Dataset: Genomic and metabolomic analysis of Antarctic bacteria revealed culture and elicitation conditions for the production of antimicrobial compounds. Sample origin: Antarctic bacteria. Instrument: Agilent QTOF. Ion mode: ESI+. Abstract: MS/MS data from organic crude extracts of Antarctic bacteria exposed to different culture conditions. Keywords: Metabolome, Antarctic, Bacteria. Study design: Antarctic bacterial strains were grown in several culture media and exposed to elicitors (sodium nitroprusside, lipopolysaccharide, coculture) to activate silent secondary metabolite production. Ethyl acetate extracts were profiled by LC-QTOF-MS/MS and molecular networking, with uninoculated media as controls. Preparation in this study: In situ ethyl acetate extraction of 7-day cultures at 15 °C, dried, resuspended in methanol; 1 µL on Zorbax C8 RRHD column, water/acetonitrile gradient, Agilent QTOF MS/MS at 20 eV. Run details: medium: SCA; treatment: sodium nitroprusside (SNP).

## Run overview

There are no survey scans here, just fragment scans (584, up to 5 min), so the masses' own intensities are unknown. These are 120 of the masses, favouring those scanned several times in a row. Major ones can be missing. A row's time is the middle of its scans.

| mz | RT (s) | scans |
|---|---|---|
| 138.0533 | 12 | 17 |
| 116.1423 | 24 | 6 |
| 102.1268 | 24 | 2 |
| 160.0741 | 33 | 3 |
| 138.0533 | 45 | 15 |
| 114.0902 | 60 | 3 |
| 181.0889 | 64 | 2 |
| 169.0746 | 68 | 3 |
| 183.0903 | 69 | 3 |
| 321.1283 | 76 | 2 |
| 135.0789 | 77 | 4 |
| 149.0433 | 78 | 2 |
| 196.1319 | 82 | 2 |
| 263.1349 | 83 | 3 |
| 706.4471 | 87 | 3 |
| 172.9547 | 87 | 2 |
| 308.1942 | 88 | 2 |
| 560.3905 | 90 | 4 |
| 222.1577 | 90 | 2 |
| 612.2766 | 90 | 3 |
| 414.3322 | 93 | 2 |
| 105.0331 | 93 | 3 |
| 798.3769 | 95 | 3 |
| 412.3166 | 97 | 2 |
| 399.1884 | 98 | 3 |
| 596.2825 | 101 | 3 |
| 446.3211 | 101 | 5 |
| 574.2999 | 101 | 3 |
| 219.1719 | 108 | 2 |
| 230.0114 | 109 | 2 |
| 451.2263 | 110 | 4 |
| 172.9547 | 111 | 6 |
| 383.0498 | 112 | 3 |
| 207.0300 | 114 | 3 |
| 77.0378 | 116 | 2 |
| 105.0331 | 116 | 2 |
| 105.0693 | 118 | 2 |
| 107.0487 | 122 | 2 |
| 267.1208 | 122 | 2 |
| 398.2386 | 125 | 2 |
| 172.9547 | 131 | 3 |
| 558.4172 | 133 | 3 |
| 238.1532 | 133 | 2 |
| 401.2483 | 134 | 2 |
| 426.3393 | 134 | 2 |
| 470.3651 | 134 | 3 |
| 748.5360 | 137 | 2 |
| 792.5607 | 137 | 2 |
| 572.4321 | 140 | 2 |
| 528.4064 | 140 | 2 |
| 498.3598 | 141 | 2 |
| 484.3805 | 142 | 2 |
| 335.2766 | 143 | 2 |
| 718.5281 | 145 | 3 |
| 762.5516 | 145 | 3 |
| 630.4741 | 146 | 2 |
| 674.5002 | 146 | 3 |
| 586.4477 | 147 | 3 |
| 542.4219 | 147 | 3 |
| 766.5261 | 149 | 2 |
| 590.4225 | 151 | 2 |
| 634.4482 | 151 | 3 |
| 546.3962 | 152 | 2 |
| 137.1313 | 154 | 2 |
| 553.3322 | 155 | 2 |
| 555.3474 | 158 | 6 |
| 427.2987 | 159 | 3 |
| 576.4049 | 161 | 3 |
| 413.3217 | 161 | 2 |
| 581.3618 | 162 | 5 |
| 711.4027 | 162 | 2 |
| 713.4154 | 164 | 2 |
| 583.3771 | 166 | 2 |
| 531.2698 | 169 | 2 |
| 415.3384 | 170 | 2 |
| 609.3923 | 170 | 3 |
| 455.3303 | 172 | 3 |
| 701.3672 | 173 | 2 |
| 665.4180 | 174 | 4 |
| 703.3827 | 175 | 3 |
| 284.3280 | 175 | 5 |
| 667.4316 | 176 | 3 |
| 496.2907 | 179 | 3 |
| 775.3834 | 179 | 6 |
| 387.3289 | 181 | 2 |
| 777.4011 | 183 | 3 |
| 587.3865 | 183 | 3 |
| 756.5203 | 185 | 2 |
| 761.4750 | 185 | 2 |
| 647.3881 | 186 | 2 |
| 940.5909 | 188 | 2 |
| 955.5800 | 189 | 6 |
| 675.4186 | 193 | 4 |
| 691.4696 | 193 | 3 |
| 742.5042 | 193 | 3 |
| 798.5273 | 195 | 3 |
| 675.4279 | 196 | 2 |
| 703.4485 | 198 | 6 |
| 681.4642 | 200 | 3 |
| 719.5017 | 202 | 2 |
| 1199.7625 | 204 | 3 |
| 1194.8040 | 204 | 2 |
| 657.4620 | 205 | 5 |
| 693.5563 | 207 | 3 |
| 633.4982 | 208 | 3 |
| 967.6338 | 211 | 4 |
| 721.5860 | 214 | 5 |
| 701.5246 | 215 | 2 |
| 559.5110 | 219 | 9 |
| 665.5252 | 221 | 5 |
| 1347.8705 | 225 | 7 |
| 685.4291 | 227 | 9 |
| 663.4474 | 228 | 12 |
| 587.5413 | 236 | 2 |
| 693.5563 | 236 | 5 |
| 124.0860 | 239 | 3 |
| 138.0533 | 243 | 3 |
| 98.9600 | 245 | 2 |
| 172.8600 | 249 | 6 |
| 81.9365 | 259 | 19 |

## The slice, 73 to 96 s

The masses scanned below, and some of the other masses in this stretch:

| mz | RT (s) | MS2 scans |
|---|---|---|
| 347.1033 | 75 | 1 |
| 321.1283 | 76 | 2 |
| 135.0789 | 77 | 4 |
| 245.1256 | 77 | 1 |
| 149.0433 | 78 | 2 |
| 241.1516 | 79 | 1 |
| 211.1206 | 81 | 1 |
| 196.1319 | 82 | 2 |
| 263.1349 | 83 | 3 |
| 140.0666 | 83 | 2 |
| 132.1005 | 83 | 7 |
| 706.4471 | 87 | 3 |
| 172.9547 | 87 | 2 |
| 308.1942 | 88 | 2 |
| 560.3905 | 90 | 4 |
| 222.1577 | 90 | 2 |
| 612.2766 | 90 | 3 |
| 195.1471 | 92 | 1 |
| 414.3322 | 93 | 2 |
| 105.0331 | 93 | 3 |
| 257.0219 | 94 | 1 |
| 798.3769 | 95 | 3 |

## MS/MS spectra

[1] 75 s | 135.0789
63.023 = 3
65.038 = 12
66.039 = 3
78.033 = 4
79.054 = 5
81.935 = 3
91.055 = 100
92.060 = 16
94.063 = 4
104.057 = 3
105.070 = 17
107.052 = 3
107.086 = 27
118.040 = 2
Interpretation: C9H11O+; most likely C9H10O as [M+H]+. No structure assigned. Class: Benzene and substituted derivatives.
Peaks:
  m/z 107.086 C8H11+
  m/z 105.070 C8H9+
  m/z 91.055 C7H7+
  m/z 79.054 C6H7+
  m/z 65.038 C5H5+
Ranked candidates for C9H10O [M+H]+:
  0.10 3,4-Dimethylbenzaldehyde, Cc1ccc(C=O)cc1C
  0.10 2,4-Dimethylbenzaldehyde, Cc1ccc(C=O)c(C)c1
  0.80 not listed

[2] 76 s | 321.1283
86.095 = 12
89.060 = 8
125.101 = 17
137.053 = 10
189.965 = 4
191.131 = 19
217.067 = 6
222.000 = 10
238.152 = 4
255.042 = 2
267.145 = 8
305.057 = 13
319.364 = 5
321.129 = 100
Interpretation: Low-mass fragments fit 89.060 C4H9O2+, 86.095 C5H12N+.

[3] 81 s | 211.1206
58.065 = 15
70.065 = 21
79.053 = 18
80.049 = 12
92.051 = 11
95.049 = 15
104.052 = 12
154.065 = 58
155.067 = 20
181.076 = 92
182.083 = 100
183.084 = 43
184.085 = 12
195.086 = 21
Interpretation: Tentatively 1-propyl-9H-pyrido[3,4-b]indole, CCCc1nccc2c1[nH]c1ccccc12 (C14H14N2, [M+H]+). This scan alone may not settle the call.
Peaks:
  m/z 181.076 C12H9N2+
  m/z 154.065 C11H8N+
  m/z 80.049 C5H6N+
  m/z 79.053 C6H7+
  m/z 70.065 C4H8N+
  m/z 58.065 C3H8N+
Ranked candidates for C14H14N2 [M+H]+:
  0.61 1-propyl-9H-pyrido[3,4-b]indole, CCCc1nccc2c1[nH]c1ccccc12
  0.39 not listed

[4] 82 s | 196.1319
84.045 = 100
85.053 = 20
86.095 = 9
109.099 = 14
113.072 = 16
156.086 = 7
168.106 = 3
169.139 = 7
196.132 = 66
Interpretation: Best ion formula, uncertain: C11H18NO2+.
Peaks:
  m/z 196.132 C11H18NO2+ precursor
  m/z 86.095 C5H12N+
  m/z 84.045 C4H6NO+

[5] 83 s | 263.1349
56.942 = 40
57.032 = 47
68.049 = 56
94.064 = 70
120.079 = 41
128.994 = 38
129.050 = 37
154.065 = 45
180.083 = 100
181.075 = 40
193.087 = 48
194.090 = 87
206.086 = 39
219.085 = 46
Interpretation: Unknown.

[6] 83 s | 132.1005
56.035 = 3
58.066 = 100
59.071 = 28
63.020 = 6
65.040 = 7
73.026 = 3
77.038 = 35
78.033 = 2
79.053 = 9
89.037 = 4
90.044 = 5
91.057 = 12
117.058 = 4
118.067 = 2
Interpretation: The ion is C6H14NO2+. This scan alone may not settle the call.
Peaks:
  m/z 79.053 C6H7+
  m/z 65.040 C5H5+
  m/z 58.066 C3H8N+

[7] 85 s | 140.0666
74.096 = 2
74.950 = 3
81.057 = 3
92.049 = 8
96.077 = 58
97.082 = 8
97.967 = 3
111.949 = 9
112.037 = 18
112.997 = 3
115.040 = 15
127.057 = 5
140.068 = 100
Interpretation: Best ion formula, uncertain: C5H11NNaO2+. This scan alone may not settle the call.
Peaks:
  m/z 140.068 C5H11NNaO2+ precursor
  m/z 112.037 C3H7NNaO2+
  m/z 96.077 C4H11NNa+

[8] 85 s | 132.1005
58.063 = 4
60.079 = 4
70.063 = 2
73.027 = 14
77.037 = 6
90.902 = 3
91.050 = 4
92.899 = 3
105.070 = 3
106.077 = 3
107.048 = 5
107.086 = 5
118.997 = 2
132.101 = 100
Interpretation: The ion is C6H14NO2+. This scan alone may not settle the call.

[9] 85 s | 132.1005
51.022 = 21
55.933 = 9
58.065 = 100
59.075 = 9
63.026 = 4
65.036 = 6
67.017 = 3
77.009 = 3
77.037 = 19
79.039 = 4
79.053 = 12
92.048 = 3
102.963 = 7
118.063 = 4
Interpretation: The ion is C6H14NO2+. This scan alone may not settle the call.
Peaks:
  m/z 79.053 C6H7+
  m/z 58.065 C3H8N+
  m/z 51.022 C4H3+

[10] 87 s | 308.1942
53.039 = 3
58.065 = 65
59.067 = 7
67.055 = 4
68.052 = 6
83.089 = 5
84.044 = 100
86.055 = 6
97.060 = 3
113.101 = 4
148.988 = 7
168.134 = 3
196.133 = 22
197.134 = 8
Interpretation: Best ion formula, uncertain: C16H26N3O3+.
Peaks:
  m/z 196.133 C11H18NO2+
  m/z 84.044 C4H6NO+
  m/z 58.065 C3H8N+

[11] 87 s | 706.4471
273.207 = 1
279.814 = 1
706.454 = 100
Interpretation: Best ion formula, uncertain: C39H64NO10+. This scan alone may not settle the call.

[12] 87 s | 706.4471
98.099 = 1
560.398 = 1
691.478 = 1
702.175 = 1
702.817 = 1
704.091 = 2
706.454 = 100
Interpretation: Best ion formula, uncertain: C39H64NO10+. This scan alone may not settle the call.

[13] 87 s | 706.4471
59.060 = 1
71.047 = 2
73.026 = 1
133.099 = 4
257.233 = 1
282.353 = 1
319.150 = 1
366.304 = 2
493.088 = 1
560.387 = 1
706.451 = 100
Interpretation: Best ion formula, uncertain: C39H64NO10+. This scan alone may not settle the call.

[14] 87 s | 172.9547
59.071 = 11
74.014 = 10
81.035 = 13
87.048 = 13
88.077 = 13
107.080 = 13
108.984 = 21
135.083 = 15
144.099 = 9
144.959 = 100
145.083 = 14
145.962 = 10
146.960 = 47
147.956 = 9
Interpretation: Reads as inorganic or metal-containing ion.

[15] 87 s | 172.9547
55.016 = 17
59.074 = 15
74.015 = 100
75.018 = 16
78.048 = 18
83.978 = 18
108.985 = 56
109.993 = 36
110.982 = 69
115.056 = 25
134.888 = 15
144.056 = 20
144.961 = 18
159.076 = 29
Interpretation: Best ion formula, uncertain: C7H3Cl2O+. May be an in-source fragment. Much of the strong signal is not assigned to this ion.

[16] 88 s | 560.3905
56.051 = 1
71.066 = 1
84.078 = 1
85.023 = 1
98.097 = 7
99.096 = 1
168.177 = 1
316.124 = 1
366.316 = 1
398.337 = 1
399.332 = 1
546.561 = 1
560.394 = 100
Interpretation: Best ion formula, uncertain: C33H54NO6+. Class: Steroids and steroid derivatives.
Peaks:
  m/z 560.394 C33H54NO6+ precursor
  m/z 366.316 C26H40N+
  m/z 98.097 C6H12N+
  m/z 56.051 C3H6N+

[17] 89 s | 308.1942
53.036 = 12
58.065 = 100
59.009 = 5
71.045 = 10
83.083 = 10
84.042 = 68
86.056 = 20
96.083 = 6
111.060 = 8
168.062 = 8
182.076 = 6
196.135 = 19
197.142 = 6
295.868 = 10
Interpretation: Best ion formula, uncertain: C16H26N3O3+. This scan alone may not settle the call. Much of the strong signal is not assigned to this ion.

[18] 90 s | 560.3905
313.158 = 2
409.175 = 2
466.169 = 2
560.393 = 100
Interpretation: Best ion formula, uncertain: C33H54NO6+. This scan alone may not settle the call.

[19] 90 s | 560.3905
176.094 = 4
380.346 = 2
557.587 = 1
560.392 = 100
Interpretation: Best ion formula, uncertain: C33H54NO6+. This scan alone may not settle the call.

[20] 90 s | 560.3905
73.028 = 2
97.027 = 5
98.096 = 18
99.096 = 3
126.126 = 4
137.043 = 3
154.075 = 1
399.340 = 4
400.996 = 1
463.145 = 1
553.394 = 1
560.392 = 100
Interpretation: Best ion formula, uncertain: C33H54NO6+. Class: Steroids and steroid derivatives.
Peaks:
  m/z 560.392 C33H54NO6+ precursor
  m/z 137.043 C4H9O5+
  m/z 126.126 C8H16N+
  m/z 98.096 C6H12N+
  m/z 97.027 C5H5O2+
  m/z 73.028 C3H5O2+
Ranked candidates for C33H53NO6 [M+H]+:
  0.28 gamma-Chaconine, CC1CCC2C(C)C3C(CC4C5CC=C6CC(OC7OC(CO)C(O)C(O)C7O)CCC6(C)C5CCC43C)N2C1
  0.72 not listed

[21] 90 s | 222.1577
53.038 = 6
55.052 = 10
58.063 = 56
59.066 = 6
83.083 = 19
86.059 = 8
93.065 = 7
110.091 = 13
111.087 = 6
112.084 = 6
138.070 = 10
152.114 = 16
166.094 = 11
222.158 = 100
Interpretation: Low-mass fragments fit 86.059 C4H8NO+.

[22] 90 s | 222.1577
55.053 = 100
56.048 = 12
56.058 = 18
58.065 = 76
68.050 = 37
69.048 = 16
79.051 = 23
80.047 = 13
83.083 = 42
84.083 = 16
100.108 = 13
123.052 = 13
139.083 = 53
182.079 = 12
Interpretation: Low-mass fragments fit 68.050 C4H6N+, 58.065 C3H8N+, 55.053 C4H7+.

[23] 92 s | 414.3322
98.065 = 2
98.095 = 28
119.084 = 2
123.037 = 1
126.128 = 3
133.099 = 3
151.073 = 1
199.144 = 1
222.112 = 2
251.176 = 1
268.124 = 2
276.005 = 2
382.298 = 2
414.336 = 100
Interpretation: Best ion formula, uncertain: C27H44NO2+. This scan alone may not settle the call.
Peaks:
  m/z 414.336 C27H44NO2+ precursor
  m/z 126.128 C8H16N+
  m/z 119.084 C9H11+
  m/z 98.095 C6H12N+
Ranked candidates for C27H43NO2 [M+H]+:
  0.14 Veralkamine, CC1CCC(C(C)C2(C)C3=CCC4C(CC=C5CC(O)CCC54C)C3CC2O)NC1
  0.04 Petiline, CC1CCC(C(C)C2CCC3C4CC(=O)C5CC(O)CCC5(C)C4CCC23C)=NC1
  0.82 not listed

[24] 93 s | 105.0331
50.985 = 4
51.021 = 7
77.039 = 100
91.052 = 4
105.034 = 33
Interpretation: Best ion formula, uncertain: C7H5O+. This scan alone may not settle the call.
Peaks:
  m/z 105.034 C7H5O+ precursor
  m/z 77.039 C6H5+
Ranked candidates for C7H4O [M+H]+:
  0.11 bicyclo[4.1.0]hepta-1,3,5-trien-7-one, O=c1c2ccccc12
  0.04 C#CC=CC#CC=O (in silico)
  0.85 not listed

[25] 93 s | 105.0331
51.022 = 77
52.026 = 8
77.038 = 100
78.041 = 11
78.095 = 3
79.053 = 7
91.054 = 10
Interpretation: Best ion formula, uncertain: C7H5O+. This scan alone may not settle the call.
Peaks:
  m/z 77.038 C6H5+
  m/z 51.022 C4H3+
Ranked candidates for C7H4O [M+H]+:
  0.11 bicyclo[4.1.0]hepta-1,3,5-trien-7-one, O=c1c2ccccc12
  0.04 C#CC=CC#CC=O (in silico)
  0.85 not listed

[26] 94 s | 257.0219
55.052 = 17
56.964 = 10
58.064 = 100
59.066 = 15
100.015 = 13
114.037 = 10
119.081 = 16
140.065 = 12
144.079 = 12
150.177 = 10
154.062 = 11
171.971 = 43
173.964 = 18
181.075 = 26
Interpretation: Not annotated.

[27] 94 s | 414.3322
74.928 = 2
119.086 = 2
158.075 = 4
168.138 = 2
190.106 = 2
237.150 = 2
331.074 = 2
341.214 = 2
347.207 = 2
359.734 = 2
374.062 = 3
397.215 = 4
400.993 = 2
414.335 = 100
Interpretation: Best ion formula, uncertain: C27H44NO2+. This scan alone may not settle the call.

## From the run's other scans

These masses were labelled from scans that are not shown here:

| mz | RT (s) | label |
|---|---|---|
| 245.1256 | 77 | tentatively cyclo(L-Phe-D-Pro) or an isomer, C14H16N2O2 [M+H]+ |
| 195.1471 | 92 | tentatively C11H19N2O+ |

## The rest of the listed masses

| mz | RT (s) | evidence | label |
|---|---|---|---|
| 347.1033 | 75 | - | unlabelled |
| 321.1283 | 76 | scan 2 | unlabelled |
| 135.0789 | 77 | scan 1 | probably C9H10O [M+H]+ |
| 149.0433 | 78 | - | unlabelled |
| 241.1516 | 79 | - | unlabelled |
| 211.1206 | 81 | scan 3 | tentatively 1-propyl-9H-pyrido[3,4-b]indole, C14H14N2 [M+H]+ |
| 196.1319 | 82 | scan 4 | tentatively C11H18NO2+ |
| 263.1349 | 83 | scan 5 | unlabelled |
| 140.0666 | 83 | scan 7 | tentatively C5H11NNaO2+ |
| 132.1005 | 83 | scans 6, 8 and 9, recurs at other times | probably C6H14NO2+ (perhaps background, or a peak's tail) |
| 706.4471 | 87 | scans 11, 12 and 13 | tentatively C39H64NO10+ |
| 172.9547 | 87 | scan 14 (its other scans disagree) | probably an inorganic or metal-containing ion |
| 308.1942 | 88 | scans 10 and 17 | tentatively C16H26N3O3+ |
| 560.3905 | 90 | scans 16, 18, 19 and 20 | tentatively C33H54NO6+ |
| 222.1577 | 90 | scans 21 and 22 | unlabelled |
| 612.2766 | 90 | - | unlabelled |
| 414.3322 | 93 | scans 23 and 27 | tentatively C27H44NO2+ |
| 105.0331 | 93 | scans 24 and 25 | tentatively C7H5O+ |
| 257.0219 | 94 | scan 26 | unlabelled |
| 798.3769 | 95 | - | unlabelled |